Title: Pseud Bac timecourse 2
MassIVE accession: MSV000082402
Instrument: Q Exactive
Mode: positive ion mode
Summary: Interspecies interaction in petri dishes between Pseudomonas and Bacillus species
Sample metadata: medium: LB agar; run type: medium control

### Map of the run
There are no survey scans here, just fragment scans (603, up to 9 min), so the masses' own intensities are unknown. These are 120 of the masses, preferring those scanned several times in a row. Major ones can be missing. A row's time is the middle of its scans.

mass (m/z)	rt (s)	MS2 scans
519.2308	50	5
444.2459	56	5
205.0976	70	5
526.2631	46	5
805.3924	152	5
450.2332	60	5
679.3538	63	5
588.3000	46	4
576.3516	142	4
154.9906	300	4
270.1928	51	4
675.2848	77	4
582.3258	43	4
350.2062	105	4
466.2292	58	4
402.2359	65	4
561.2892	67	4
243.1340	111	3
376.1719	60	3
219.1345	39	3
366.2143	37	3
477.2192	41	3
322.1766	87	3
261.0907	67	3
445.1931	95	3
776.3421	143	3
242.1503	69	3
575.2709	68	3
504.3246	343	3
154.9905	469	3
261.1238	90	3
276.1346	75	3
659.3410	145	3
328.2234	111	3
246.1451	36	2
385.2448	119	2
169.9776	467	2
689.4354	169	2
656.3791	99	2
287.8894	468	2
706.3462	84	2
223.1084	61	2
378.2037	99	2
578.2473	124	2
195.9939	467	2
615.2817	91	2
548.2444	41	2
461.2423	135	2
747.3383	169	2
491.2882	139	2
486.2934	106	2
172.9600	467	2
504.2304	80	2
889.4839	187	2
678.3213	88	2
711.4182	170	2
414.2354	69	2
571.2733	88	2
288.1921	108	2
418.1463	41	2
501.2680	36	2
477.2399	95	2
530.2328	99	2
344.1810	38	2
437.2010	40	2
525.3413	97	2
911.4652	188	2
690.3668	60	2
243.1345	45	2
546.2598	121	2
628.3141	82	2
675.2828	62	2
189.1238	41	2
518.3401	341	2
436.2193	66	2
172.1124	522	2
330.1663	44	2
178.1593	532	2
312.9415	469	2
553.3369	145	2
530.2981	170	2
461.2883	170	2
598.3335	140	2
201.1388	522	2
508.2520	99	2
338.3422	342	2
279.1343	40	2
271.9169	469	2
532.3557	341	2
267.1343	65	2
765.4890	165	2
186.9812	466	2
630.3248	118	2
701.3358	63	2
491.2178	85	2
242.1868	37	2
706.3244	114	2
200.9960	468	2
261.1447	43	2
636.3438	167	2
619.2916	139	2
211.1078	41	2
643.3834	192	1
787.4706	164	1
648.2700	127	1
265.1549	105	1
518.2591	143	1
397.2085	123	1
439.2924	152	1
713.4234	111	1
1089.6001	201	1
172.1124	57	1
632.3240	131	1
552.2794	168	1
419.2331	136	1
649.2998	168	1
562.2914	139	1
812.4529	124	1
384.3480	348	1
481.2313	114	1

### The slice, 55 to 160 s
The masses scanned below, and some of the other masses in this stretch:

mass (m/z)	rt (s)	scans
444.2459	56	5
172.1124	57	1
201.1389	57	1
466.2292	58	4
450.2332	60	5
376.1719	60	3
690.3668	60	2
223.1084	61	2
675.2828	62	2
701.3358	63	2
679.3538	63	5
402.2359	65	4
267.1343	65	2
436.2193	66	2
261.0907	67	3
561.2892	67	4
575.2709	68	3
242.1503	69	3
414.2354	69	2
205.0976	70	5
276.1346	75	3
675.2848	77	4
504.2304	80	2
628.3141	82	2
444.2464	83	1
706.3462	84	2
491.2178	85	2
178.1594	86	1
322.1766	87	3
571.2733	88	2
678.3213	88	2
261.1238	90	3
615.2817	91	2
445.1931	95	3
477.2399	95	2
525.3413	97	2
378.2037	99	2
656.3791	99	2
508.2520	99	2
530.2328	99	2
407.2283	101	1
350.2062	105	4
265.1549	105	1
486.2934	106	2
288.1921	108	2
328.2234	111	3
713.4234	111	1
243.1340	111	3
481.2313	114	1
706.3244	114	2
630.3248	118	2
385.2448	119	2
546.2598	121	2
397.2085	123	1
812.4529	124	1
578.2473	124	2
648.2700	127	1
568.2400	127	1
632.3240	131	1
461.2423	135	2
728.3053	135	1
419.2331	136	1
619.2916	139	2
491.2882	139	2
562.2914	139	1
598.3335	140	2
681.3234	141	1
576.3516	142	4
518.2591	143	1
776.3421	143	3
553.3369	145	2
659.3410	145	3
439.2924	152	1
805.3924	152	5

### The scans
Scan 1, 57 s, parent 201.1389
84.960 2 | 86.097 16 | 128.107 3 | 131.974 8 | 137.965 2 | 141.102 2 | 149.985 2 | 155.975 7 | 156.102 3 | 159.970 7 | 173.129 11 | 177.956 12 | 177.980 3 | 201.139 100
Best ion formula, uncertain: C13H17N2+.

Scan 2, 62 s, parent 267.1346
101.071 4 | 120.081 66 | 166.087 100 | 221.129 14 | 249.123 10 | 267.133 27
Likely H-Thr-Phe-OH, CC(O)C(N)C(=O)NC(Cc1ccccc1)C(=O)O or a close isomer (C13H18N2O4, [M+H]+). (p = 0.86). Likely class: Carboxylic acids and derivatives.
Peak assignments: 120.081: C8H10N+ | 166.087: C9H12NO2+ | 221.129: C12H17N2O2+ loss of CH2O2 | 249.123: C13H17N2O3+ loss of H2O | 267.133: precursor

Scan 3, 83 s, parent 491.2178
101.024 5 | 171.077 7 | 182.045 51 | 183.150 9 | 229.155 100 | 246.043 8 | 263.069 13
The ion is C20H35N4O8S+. (p = 0.98).
Peak assignments: 101.024: C4H5O3+ | 171.077: C7H11N2O3+ | 182.045: C8H8NO4+ | 183.150: C10H19N2O+ | 229.155: C11H21N2O3+ | 246.043: C9H12NO5S+

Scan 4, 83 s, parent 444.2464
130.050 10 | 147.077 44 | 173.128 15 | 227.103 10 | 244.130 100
Likely formula C19H33N5O7 ([M+H]+, ion C19H34N5O7+). (p = 0.99).
Peak assignments: 130.050: C5H8NO3+ | 147.077: C5H11N2O3+ | 173.128: C8H17N2O2+ | 227.103: C10H15N2O4+ | 244.130: C10H18N3O4+
Structure candidates for C19H33N5O7 [M+H]+, most likely first: CCC(C)C(NC(=O)C(N)CO)C(=O)N1CCCC1C(=O)NC(CCC(N)=O)C(=O)O (in silico): 0.13 | CC(C)CC(NC(=O)C(N)CO)C(=O)N1CCCC1C(=O)NC(CCC(N)=O)C(=O)O (in silico): 0.06 | something else: 0.81

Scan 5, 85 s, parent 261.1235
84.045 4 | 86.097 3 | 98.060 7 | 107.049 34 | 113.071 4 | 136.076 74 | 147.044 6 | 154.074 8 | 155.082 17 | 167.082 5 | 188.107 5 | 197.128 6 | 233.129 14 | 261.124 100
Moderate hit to cyclo(tyrosyl-prolyl), C1CCN2C(=O)C(Cc3ccc(O)cc3)N=C(O)C12; C14H16N2O3 as [M+H]+. The formula is firmer than the structure. (Organic acids and derivatives / Carboxylic acids and derivatives).
Peak assignments: 98.060: C5H8NO+ | 107.049: C7H7O+ | 113.071: C5H9N2O+ | 136.076: C8H10NO+ | 147.044: C9H7O2+ | 154.074: C7H10N2O2+• | 155.082: C7H11N2O2+ | 188.107: C12H14NO+ loss of C2H3NO2 | 233.129: C13H17N2O2+ loss of CO | 261.124: precursor

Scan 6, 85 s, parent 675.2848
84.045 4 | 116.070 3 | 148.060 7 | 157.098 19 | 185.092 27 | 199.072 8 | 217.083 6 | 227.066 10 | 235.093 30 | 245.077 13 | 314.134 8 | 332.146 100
The ion is C27H43N6O14+. (p = 0.99). Likely class: Polypeptides.
Peak assignments: 84.045: C4H6NO+ | 148.060: C5H10NO4+ | 157.098: C7H13N2O2+ | 185.092: C8H13N2O3+ | 227.066: C9H11N2O5+ | 245.077: C9H13N2O6+

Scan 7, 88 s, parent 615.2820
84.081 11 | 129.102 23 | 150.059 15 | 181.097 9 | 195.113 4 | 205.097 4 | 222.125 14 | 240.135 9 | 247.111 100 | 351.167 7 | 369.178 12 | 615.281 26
Likely formula C26H42N6O9S ([M+H]+, ion C26H43N6O9S+). (p = 0.96).
Peak assignments: 84.081: C5H10N+ | 129.102: C6H13N2O+ | 150.059: C5H12NO2S+ | 181.097: C9H13N2O2+ | 195.113: C10H15N2O2+ | 205.097: C11H13N2O2+ | 222.125: C11H16N3O2+ | 240.135: C11H18N3O3+ | 369.178: C16H25N4O6+ | 615.281: precursor
Structure candidates for C26H42N6O9S [M+H]+, most likely first: CSCCC(NC(=O)C1CCCN1C(=O)C(CCC(=O)O)NC(=O)C(CCCCN)NC(=O)C1CCC(=O)N1)C(=O)O (in silico): 0.23 | something else: 0.77

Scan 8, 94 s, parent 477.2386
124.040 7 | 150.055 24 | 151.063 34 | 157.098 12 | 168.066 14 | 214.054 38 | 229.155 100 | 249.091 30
The ion is C20H37N4O7S+. (p = 0.95). Likely class: Polypeptides.
Peak assignments: 124.040: C6H6NO2+ | 150.055: C8H8NO2+ | 151.063: C8H9NO2+• | 157.098: C7H13N2O2+ | 168.066: C8H10NO3+ | 214.054: C9H12NO3S+ | 229.155: C11H21N2O3+

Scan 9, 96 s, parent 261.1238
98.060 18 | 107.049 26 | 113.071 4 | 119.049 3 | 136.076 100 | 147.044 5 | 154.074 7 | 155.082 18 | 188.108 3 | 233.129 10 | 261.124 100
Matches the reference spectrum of cyclo(tyrosyl-prolyl). Formula C14H16N2O3, ion [M+H]+, structure C1CC2C(O)=NC(Cc3ccc(O)cc3)C(=O)N2C1. Isomers are not excluded.
Peak assignments: 98.060: C5H8NO+ | 107.049: C7H7O+ hydroxybenzyl | 113.071: C5H9N2O+ | 119.049: C8H7O+ | 136.076: C8H10NO+ tyrosine immonium | 147.044: C9H7O2+ | 155.082: C7H11N2O2+ (*C1N=C(O)C2CCCN2C1=O) | 188.108: C12H14NO+ loss of C2H3NO2 | 233.129: C13H17N2O2+ loss of CO | 261.124: precursor

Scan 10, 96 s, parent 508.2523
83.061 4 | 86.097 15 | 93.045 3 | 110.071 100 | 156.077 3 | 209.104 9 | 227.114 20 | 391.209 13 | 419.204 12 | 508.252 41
Likely formula C22H33N7O7 ([M+H]+, ion C22H34N7O7+). (p = 0.96). Likely class: Polypeptides.
Peak assignments: 86.097: C5H12N+ | 110.071: C5H8N3+ | 209.104: C9H13N4O2+ | 227.114: C9H15N4O3+ | 391.209: C18H27N6O4+ | 419.204: C19H27N6O5+ loss of C3H7NO2 | 508.252: precursor
Structure candidates for C22H33N7O7 [M+H]+, most likely first: CCC(C)C(NC(=O)CNC(=O)C1CCC(=O)N1)C(=O)NC(Cc1cnc[nH]1)C(=O)NC(C)C(=O)O (in silico): 0.21 | something else: 0.79

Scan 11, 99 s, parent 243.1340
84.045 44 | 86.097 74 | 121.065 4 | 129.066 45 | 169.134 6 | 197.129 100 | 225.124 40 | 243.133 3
The ion is C11H19N2O4+. (p = 1.00). Likely class: Carboxylic acids and derivatives.
Peak assignments: 84.045: C4H6NO+ | 86.097: C5H12N+ | 121.065: C8H9O+ | 129.066: C5H9N2O2+ | 169.134: C9H17N2O+ loss of C2H2O3 | 197.129: C10H17N2O2+ loss of CH2O2 | 225.124: C11H17N2O3+ loss of H2O | 243.133: precursor

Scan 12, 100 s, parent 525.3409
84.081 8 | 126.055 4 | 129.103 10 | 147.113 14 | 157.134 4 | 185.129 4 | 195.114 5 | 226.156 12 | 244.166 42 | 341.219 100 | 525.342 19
Likely formula C25H44N6O6 ([M+H]+, ion C25H45N6O6+). (p = 0.99). Likely class: Polypeptides.
Peak assignments: 84.081: C5H10N+ | 129.103: C6H13N2O+ | 147.113: C6H15N2O2+ | 195.114: C10H15N2O2+ | 226.156: C11H20N3O2+ | 244.166: C11H22N3O3+ | 341.219: C16H29N4O4+ | 525.342: precursor
Structure candidates for C25H44N6O6 [M+H]+, most likely first: CCC(C)C(NC(=O)C(C)N)C(=O)N1CCCC1C(=O)N1CCCC1C(=O)NC(CCCCN)C(=O)O (in silico): 0.15 | CC(C)CC(NC(=O)C(C)N)C(=O)N1CCCC1C(=O)N1CCCC1C(=O)NC(CCCCN)C(=O)O (in silico): 0.09 | something else: 0.76

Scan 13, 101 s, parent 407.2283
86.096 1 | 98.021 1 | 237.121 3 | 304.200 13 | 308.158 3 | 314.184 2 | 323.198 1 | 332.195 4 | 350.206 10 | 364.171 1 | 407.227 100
Likely formula C18H32N4O5 ([M+Na]+, ion C18H32N4NaO5+). (p = 0.99).
Peak assignments: 86.096: C5H12N+ | 98.021: C2H5NNaO2+ | 304.200: C15H27N3NaO2+ | 308.158: C13H23N3NaO4+ loss of C5H9NO | 314.184: C16H25N3NaO2+ loss of C2H7NO3 | 323.198: C17H27N2O4+ loss of CH5N2NaO | 332.195: C16H27N3NaO3+ loss of C2H5NO2 | 407.227: precursor
Structure candidates for C18H32N4O5 [M+Na]+, most likely first: CC(C)CC(NC(=O)C1CCCN1C(=O)C(N)C(C)C)C(=O)NCC(=O)O (in silico): 0.06 | CCC(C)C(NC(=O)C1CCCN1C(=O)C(N)C(C)C)C(=O)NCC(=O)O (in silico): 0.06 | something else: 0.88

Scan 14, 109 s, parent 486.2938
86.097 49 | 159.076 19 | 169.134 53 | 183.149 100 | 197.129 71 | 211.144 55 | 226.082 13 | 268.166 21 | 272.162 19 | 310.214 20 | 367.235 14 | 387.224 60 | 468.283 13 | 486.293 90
Likely formula C22H39N5O7 ([M+H]+, ion C22H40N5O7+). (p = 0.99). Likely class: Polypeptides.
Peak assignments: 86.097: C5H12N+ | 159.076: C6H11N2O3+ | 169.134: C9H17N2O+ | 183.149: C10H19N2O+ | 197.129: C10H17N2O2+ | 211.144: C11H19N2O2+ | 226.082: C9H12N3O4+ | 268.166: C13H22N3O3+ | 272.162: C12H22N3O4+ | 310.214: C16H28N3O3+ | 367.235: C18H31N4O4+ | 387.224: C17H31N4O6+ loss of C5H9NO | 468.283: C22H38N5O6+ loss of H2O | 486.293: precursor

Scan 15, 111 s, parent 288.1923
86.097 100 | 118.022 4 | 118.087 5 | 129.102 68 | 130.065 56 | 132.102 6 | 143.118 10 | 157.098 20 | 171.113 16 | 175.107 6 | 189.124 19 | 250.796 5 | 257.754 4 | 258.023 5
Likely formula C13H25N3O4 ([M+H]+, ion C13H26N3O4+). (p = 0.97).
Peak assignments: 86.097: C5H12N+ | 118.087: C5H12NO2+ | 129.102: C6H13N2O+ | 130.065: C9H8N+ | 132.102: C6H14NO2+ | 143.118: C7H15N2O+ | 157.098: C7H13N2O2+ | 171.113: C8H15N2O2+ | 175.107: C7H15N2O3+ | 189.124: C8H17N2O3+ loss of C5H9NO
Structure candidates for C13H25N3O4 [M+H]+, most likely first: Gly-Val-Leu, CC(C)CC(NC(=O)C(NC(=O)CN)C(C)C)C(=O)O: 0.10 | Gly-Leu-Val, CC(C)CC(NC(=O)CN)C(=O)NC(C(=O)O)C(C)C: 0.08 | Leu-Gly-Val, CC(C)CC(N)C(=O)NCC(=O)NC(C(=O)O)C(C)C: 0.07 | Gly-Ile-Val, CCC(C)C(NC(=O)CN)C(=O)NC(C(=O)O)C(C)C: 0.06 | Gly-Val-Ile, CCC(C)C(NC(=O)C(NC(=O)CN)C(C)C)C(=O)O: 0.05 | something else: 0.64

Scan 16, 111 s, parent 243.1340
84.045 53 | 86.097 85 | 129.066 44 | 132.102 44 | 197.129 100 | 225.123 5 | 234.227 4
Likely formula C11H18N2O4 ([M+H]+, ion C11H19N2O4+). (p = 0.84). Likely class: Carboxylic acids and derivatives.
Peak assignments: 84.045: C4H6NO+ | 86.097: C5H12N+ | 129.066: C5H9N2O2+ | 132.102: C6H14NO2+ | 197.129: C10H17N2O2+ loss of CH2O2 | 225.123: C11H17N2O3+ loss of H2O
Structure candidates for C11H18N2O4 [M+H]+, most likely first: 3-(5-butan-2-yl-3,6-dioxopiperazin-2-yl)propanoic acid, CCC(C)C1NC(=O)C(CCC(=O)O)NC1=O: 0.06 | PyroglutamylIsoleucine, CCC(C)C(NC(=O)C1CCC(=O)N1)C(=O)O: 0.06 | Pyroglutamylleucine, CC(C)CC(NC(=O)C1CCC(=O)N1)C(=O)O: 0.05 | something else: 0.83

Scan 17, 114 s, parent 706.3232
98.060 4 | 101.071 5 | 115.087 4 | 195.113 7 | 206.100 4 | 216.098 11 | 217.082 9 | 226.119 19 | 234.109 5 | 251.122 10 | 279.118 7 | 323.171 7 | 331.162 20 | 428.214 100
Likely formula C32H47N7O9S ([M+H]+, ion C32H48N7O9S+). (p = 0.94). Likely class: Polypeptides.
Peak assignments: 98.060: C5H8NO+ | 101.071: C4H9N2O+ | 195.113: C10H15N2O2+ | 216.098: C8H14N3O4+ | 217.082: C8H13N2O5+ | 226.119: C10H16N3O3+ | 234.109: C8H16N3O5+ | 251.122: C13H19N2OS+ | 331.162: C13H23N4O6+
Structure candidates for C32H47N7O9S [M+H]+, most likely first: CSCCC(N)C(=O)NC(Cc1ccccc1)C(=O)N1CCCC1C(=O)N1CCCC1C(=O)NC(CCC(N)=O)C(=O)NC(CO)C(=O)O (in silico): 0.19 | something else: 0.81

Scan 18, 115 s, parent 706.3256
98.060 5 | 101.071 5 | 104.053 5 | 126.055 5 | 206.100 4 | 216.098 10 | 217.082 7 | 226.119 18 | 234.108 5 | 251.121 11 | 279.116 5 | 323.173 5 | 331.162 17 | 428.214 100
Likely formula C32H47N7O9S ([M+H]+, ion C32H48N7O9S+). (p = 0.94). Likely class: Polypeptides.
Peak assignments: 98.060: C5H8NO+ | 101.071: C4H9N2O+ | 104.053: C4H10NS+ | 126.055: C6H8NO2+ | 217.082: C8H13N2O5+ | 226.119: C10H16N3O3+ | 234.108: C8H16N3O5+ | 251.121: C13H19N2OS+ | 323.173: C15H23N4O4+ | 331.162: C13H23N4O6+
Structure candidates for C32H47N7O9S [M+H]+, most likely first: CSCCC(N)C(=O)NC(Cc1ccccc1)C(=O)N1CCCC1C(=O)N1CCCC1C(=O)NC(CCC(N)=O)C(=O)NC(CO)C(=O)O (in silico): 0.19 | something else: 0.81

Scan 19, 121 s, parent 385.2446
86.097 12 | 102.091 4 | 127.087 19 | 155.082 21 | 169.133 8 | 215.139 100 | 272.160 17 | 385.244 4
Likely formula C18H32N4O5 ([M+H]+, ion C18H33N4O5+). (p = 1.00).
Peak assignments: 86.097: C5H12N+ | 127.087: C6H11N2O+ | 155.082: C7H11N2O2+ | 169.133: C9H17N2O+ | 215.139: C10H19N2O3+ | 272.160: C12H22N3O4+ | 385.244: precursor
Structure candidates for C18H32N4O5 [M+H]+, most likely first: CCC(C)C(N)C(=O)NCC(=O)N1CCCC1C(=O)NC(C(=O)O)C(C)C (in silico): 0.11 | CC(C)CC(N)C(=O)NCC(=O)N1CCCC1C(=O)NC(C(=O)O)C(C)C (in silico): 0.11 | something else: 0.78

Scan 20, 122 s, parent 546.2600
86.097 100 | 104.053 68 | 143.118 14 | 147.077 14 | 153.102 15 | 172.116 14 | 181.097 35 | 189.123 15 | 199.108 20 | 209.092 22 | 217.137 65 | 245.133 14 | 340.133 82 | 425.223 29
Likely formula C23H39N5O8S ([M+H]+, ion C23H40N5O8S+). (p = 0.98). Likely class: Polypeptides.
Peak assignments: 86.097: C5H12N+ | 104.053: C4H10NS+ | 143.118: C7H15N2O+ | 147.077: C5H11N2O3+ | 153.102: C8H13N2O+ | 172.116: C9H18NS+ | 181.097: C9H13N2O2+ | 189.123: C8H17N2O3+ | 199.108: C9H15N2O3+ | 209.092: C10H13N2O3+ | 217.137: C10H21N2OS+ | 340.133: C15H22N3O4S+
Structure candidates for C23H39N5O8S [M+H]+, most likely first: CSCCC(NC(=O)C1CCCN1C(=O)C(N)CCC(=O)O)C(=O)NC(CC(C)C)C(=O)NCC(=O)O (in silico): 0.12 | CCC(C)C(NC(=O)C(CCSC)NC(=O)C1CCCN1C(=O)C(N)CCC(=O)O)C(=O)NCC(=O)O (in silico): 0.04 | something else: 0.84

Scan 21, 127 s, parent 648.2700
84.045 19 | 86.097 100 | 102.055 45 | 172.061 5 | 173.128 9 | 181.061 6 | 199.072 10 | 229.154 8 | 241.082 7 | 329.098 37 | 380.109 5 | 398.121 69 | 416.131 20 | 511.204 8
Likely formula C26H41N5O14 ([M+H]+, ion C26H42N5O14+). (p = 0.73).
Peak assignments: 84.045: C4H6NO+ | 86.097: C5H12N+ | 102.055: C4H8NO2+ | 173.128: C8H17N2O2+ | 181.061: C8H9N2O3+ | 199.072: C8H11N2O4+ | 229.154: C11H21N2O3+ | 241.082: C10H13N2O5+ | 380.109: C16H18N3O8+ | 398.121: C16H20N3O9+ | 416.131: C16H22N3O10+

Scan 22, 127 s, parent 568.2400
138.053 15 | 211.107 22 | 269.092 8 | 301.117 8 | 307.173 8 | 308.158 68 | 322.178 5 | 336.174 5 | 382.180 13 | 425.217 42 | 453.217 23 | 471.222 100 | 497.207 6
Best ion formula, uncertain: C23H39N5NaO8S+. This ion alone may not settle the call. (p = 0.68).
Peak assignments: 138.053: C5H9NNaO2+

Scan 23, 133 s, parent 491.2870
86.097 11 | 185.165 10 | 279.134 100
Likely formula C25H38N4O6 ([M+H]+, ion C25H39N4O6+). (p = 1.00).
Peak assignments: 86.097: C5H12N+ | 185.165: C10H21N2O+ | 279.134: C14H19N2O4+
Structure candidates for C25H38N4O6 [M+H]+, most likely first: CCC(C)C(NC(=O)C(N)C(C)C)C(=O)N1CCCC1C(=O)NC(Cc1ccc(O)cc1)C(=O)O (in silico): 0.05 | CC(C)CC(N)C(=O)NC(C(=O)N1CCCC1C(=O)NC(Cc1ccc(O)cc1)C(=O)O)C(C)C (in silico): 0.03 | CCC(C)C(N)C(=O)NC(C(=O)N1CCCC1C(=O)NC(Cc1ccc(O)cc1)C(=O)O)C(C)C (in silico): 0.03 | CC(C)CC(NC(=O)C(N)C(C)C)C(=O)N1CCCC1C(=O)NC(Cc1ccc(O)cc1)C(=O)O (in silico): 0.03 | something else: 0.86

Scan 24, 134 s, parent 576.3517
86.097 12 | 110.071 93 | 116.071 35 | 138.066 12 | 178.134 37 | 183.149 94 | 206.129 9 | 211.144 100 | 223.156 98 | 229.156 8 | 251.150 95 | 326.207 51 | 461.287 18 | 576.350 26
Likely formula C28H45N7O6 ([M+H]+, ion C28H46N7O6+). (p = 1.00).
Peak assignments: 86.097: C5H12N+ | 110.071: C5H8N3+ | 116.071: C5H10NO2+ | 138.066: C6H8N3O+ | 178.134: C10H16N3+ | 183.149: C10H19N2O+ | 206.129: C11H16N3O+ | 211.144: C11H19N2O2+ | 223.156: C11H19N4O+ | 229.156: C11H21N2O3+ | 461.287: C23H37N6O4+ | 576.350: precursor

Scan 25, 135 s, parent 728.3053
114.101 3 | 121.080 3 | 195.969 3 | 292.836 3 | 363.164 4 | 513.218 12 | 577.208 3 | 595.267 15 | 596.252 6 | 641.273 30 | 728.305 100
Likely formula C32H47N7O9S ([M+Na]+, ion C32H47N7NaO9S+). (p = 0.88). Likely class: Polypeptides. This ion alone may not settle the call.
Peak assignments: 121.080: C4H13N2S+ | 728.305: precursor

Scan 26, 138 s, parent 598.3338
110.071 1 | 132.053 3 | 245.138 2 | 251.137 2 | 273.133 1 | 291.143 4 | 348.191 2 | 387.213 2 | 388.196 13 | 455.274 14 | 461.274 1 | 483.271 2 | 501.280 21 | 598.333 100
Appears at about the same time as scan 24, and the two masses fit one molecule, C28H45N7O6, as [M+H]+ there and [M+Na]+ here. That would make the ion C28H45N7NaO6+.
Peak assignments: 132.053: C5H7N3Na+ | 251.137: C11H20N2NaO3+ | 455.274: C22H36N6NaO3+ | 598.333: precursor

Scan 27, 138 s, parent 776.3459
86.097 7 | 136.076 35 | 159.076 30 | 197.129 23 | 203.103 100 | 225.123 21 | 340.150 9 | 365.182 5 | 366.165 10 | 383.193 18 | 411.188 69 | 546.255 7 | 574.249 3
Likely formula C35H49N7O13 ([M+H]+, ion C35H50N7O13+). (p = 0.92). Likely class: Polypeptides.
Peak assignments: 86.097: C5H12N+ | 136.076: C8H10NO+ | 159.076: C6H11N2O3+ | 197.129: C10H17N2O2+ | 203.103: C8H15N2O4+ | 225.123: C11H17N2O3+
Structure candidates for C35H49N7O13 [M+H]+, most likely first: CC(C)CC(NC(=O)C1CCC(=O)N1)C(=O)NC(CC(=O)O)C(=O)NC(C)C(=O)NC(Cc1ccc(O)cc1)C(=O)N1CCCC1C(=O)NC(CO)C(=O)O (in silico): 0.10 | something else: 0.90

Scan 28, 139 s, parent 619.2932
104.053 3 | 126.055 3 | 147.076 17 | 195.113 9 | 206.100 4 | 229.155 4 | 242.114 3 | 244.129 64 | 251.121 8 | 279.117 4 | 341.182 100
Likely formula C29H42N6O7S ([M+H]+, ion C29H43N6O7S+). (p = 0.98). Likely class: Polypeptides.
Peak assignments: 147.076: C5H11N2O3+ | 195.113: C10H15N2O2+ | 229.155: C11H21N2O3+ | 244.129: C10H18N3O4+ | 251.121: C13H19N2OS+ | 341.182: C15H25N4O5+
Structure candidates for C29H42N6O7S [M+H]+, most likely first: CSCCC(N)C(=O)NC(Cc1ccccc1)C(=O)N1CCCC1C(=O)N1CCCC1C(=O)NC(CCC(N)=O)C(=O)O (in silico): 0.22 | something else: 0.78

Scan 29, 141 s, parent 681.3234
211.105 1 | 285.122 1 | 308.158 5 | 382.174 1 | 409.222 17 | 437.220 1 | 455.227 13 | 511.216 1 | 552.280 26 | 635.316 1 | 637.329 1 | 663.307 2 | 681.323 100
Tentatively CC(NC(=O)C(N)C(C)C)C(=O)N1CCCC1C(=O)NC(Cc1ccccc1)C(=O)N1CCCC1C(=O)NC(CCC(=O)O)C(=O)O or a related isomer (C32H46N6O9, [M+Na]+). (p = 0.51).
Peak assignments: 552.280: C27H39N5NaO6+ | 635.316: C31H44N6NaO7+ loss of CH2O2 | 681.323: precursor
Structure candidates for C32H46N6O9 [M+Na]+, most likely first: CC(NC(=O)C(N)C(C)C)C(=O)N1CCCC1C(=O)NC(Cc1ccccc1)C(=O)N1CCCC1C(=O)NC(CCC(=O)O)C(=O)O: 0.35 | something else: 0.65

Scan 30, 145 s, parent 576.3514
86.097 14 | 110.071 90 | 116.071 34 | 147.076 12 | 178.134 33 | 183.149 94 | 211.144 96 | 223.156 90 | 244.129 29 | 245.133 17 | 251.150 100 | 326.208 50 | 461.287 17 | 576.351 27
Likely formula C28H45N7O6 ([M+H]+, ion C28H46N7O6+). (p = 0.98).
Peak assignments: 86.097: C5H12N+ | 110.071: C5H8N3+ | 116.071: C5H10NO2+ | 147.076: C5H11N2O3+ | 178.134: C10H16N3+ | 183.149: C10H19N2O+ | 211.144: C11H19N2O2+ | 245.133: C19H17+ | 461.287: C23H37N6O4+ | 576.351: precursor

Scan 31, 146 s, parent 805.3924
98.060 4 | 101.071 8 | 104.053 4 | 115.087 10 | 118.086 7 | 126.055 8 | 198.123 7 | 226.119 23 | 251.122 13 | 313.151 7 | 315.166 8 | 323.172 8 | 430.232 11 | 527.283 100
Likely formula C37H56N8O10S ([M+H]+, ion C37H57N8O10S+). (p = 0.93).
Peak assignments: 101.071: C4H9N2O+ | 115.087: C5H11N2O+ | 118.086: C5H12NO2+ | 126.055: C6H8NO2+ | 226.119: C10H16N3O3+
Structure candidates for C37H56N8O10S [M+H]+, most likely first: CSCCC(N)C(=O)NC(Cc1ccccc1)C(=O)N1CCCC1C(=O)N1CCCC1C(=O)NC(CCC(N)=O)C(=O)NC(CO)C(=O)NC(C(=O)O)C(C)C (in silico): 0.19 | something else: 0.81

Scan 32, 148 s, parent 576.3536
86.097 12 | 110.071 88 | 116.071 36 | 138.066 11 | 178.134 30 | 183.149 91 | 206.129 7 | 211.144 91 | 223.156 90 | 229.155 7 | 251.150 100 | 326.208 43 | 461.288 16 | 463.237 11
Likely formula C28H45N7O6 ([M+H]+, ion C28H46N7O6+). (p = 0.99). Likely class: Polypeptides.
Peak assignments: 86.097: C5H12N+ | 110.071: C5H8N3+ | 116.071: C5H10NO2+ | 138.066: C6H8N3O+ | 178.134: C10H16N3+ | 183.149: C10H19N2O+ | 206.129: C11H16N3O+ | 211.144: C11H19N2O2+ | 223.156: C11H19N4O+ | 229.155: C11H21N2O3+ | 461.288: C23H37N6O4+

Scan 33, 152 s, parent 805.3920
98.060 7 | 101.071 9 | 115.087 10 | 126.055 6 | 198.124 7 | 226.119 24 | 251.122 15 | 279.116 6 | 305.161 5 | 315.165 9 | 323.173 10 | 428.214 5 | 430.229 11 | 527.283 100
Likely formula C37H56N8O10S ([M+H]+, ion C37H57N8O10S+). (p = 0.93).
Peak assignments: 98.060: C5H8NO+ | 101.071: C4H9N2O+ | 115.087: C5H11N2O+ | 126.055: C6H8NO2+ | 198.124: C9H16N3O2+ | 226.119: C10H16N3O3+
Structure candidates for C37H56N8O10S [M+H]+, most likely first: CSCCC(N)C(=O)NC(Cc1ccccc1)C(=O)N1CCCC1C(=O)N1CCCC1C(=O)NC(CCC(N)=O)C(=O)NC(CO)C(=O)NC(C(=O)O)C(C)C (in silico): 0.19 | something else: 0.81

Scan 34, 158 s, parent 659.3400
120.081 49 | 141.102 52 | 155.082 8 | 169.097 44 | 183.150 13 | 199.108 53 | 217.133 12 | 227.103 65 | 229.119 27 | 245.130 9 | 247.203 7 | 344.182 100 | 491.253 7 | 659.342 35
This mass peaks at the same time as that of scan 29, and the two masses fit one molecule, C32H46N6O9, as [M+Na]+ there and [M+H]+ here. That would make the ion C32H47N6O9+.
Peak assignments: 120.081: C8H10N+ | 141.102: C7H13N2O+ | 155.082: C7H11N2O2+ | 169.097: C8H13N2O2+ | 183.150: C10H19N2O+ | 199.108: C9H15N2O3+ | 217.133: C13H17N2O+ | 227.103: C10H15N2O4+ | 247.203: C12H27N2O3+ | 344.182: C15H26N3O6+ | 659.342: precursor
Structure candidates for C32H46N6O9 [M+H]+, most likely first: CC(N)C(=O)N1CCCC1C(=O)NC(Cc1ccccc1)C(=O)N1CCCC1C(=O)NC(CCC(=O)O)C(=O)NC(C(=O)O)C(C)C (in silico): 0.23 | something else: 0.77

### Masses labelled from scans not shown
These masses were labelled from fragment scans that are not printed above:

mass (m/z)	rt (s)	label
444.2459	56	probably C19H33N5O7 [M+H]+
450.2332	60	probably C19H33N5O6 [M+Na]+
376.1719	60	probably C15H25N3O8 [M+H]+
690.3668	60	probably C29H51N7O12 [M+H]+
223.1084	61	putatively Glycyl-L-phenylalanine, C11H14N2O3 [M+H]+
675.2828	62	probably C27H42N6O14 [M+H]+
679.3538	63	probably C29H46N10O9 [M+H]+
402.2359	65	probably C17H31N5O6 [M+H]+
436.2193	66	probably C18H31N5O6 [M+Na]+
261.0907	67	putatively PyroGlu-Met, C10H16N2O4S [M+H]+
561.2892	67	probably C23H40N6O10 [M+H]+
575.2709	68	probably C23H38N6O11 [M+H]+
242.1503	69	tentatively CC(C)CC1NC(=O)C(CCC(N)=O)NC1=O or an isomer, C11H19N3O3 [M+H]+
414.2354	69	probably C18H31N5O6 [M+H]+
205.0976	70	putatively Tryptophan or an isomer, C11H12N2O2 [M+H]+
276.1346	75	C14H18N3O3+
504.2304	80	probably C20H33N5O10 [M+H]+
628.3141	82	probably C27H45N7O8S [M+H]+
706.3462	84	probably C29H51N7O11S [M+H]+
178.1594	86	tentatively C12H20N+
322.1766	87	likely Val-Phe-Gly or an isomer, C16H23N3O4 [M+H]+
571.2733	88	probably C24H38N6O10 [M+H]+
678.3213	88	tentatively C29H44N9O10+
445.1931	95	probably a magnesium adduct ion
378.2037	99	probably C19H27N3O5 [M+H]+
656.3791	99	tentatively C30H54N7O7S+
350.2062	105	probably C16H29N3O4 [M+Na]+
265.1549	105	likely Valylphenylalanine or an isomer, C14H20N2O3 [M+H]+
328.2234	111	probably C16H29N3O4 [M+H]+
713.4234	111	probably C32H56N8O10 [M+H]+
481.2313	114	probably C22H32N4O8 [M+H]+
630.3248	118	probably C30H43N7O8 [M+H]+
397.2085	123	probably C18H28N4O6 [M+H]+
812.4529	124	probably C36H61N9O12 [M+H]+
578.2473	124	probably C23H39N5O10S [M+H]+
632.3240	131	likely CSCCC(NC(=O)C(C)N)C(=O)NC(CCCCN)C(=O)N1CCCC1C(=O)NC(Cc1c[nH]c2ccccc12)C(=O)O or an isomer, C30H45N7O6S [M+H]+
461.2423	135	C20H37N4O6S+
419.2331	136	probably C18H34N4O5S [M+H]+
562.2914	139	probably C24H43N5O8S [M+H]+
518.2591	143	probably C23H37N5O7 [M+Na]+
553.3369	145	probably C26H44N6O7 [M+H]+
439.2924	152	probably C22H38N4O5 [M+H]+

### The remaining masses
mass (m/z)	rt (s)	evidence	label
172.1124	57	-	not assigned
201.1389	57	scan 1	tentatively C13H17N2+
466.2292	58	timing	probably [M+Na]+ of the molecule that gives 444.2459 (C19H33N5O7)
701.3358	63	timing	probably [M+Na]+ of the molecule that gives 679.3538 (C29H46N10O9)
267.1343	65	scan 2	likely H-Thr-Phe-OH or an isomer, C13H18N2O4 [M+H]+
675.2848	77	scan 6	C27H43N6O14+
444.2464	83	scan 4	probably C19H33N5O7 [M+H]+
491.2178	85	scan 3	C20H35N4O8S+
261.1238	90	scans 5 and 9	putatively cyclo(tyrosyl-prolyl), C14H16N2O3 [M+H]+
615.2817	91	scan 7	probably C26H42N6O9S [M+H]+
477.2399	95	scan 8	C20H37N4O7S+
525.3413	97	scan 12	probably C25H44N6O6 [M+H]+
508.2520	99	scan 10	probably C22H33N7O7 [M+H]+
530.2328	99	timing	probably [M+Na]+ of the molecule that gives 508.2520 (C22H33N7O7)
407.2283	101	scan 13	probably C18H32N4O5 [M+Na]+
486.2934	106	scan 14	probably C22H39N5O7 [M+H]+
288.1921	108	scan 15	probably C13H25N3O4 [M+H]+
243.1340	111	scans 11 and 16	probably C11H18N2O4 [M+H]+
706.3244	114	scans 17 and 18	probably C32H47N7O9S [M+H]+
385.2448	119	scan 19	probably C18H32N4O5 [M+H]+
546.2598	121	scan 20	probably C23H39N5O8S [M+H]+
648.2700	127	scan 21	probably C26H41N5O14 [M+H]+
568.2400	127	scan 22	tentatively C23H39N5NaO8S+
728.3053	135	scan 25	probably C32H47N7O9S [M+Na]+
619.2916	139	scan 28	probably C29H42N6O7S [M+H]+
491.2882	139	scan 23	probably C25H38N4O6 [M+H]+
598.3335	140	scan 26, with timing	probably [M+Na]+ of the molecule that gives 576.3516 (C28H45N7O6)
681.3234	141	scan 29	tentatively CC(NC(=O)C(N)C(C)C)C(=O)N1CCCC1C(=O)NC(Cc1ccccc1)C(=O)N1CCCC1C(=O)NC(CCC(=O)O)C(=O)O or an isomer, C32H46N6O9 [M+Na]+
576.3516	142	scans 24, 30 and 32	probably C28H45N7O6 [M+H]+
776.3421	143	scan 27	probably C35H49N7O13 [M+H]+
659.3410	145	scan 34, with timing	probably [M+H]+ of the molecule that gives 681.3234 (C32H46N6O9)
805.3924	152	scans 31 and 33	probably C37H56N8O10S [M+H]+

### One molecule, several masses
- At 56 s, 2 masses probably come from one molecule, C19H33N5O7: 444.2459 [M+H]+ and 466.2292 [M+Na]+.
- At 63 s, 2 masses probably come from one molecule, C29H46N10O9: 679.3538 [M+H]+ and 701.3358 [M+Na]+.
- At 99 s, 2 masses probably come from one molecule, C22H33N7O7: 508.2520 [M+H]+ and 530.2328 [M+Na]+.
- At 141 s, 2 masses probably come from one molecule, tentatively CC(NC(=O)C(N)C(C)C)C(=O)N1CCCC1C(=O)NC(Cc1ccccc1)C(=O)N1CCCC1C(=O)NC(CCC(=O)O)C(=O)O or an isomer (C32H46N6O9): 681.3234 [M+Na]+ and 659.3410 [M+H]+.
- At 142 s, 2 masses probably come from one molecule, C28H45N7O6: 576.3516 [M+H]+ and 598.3335 [M+Na]+.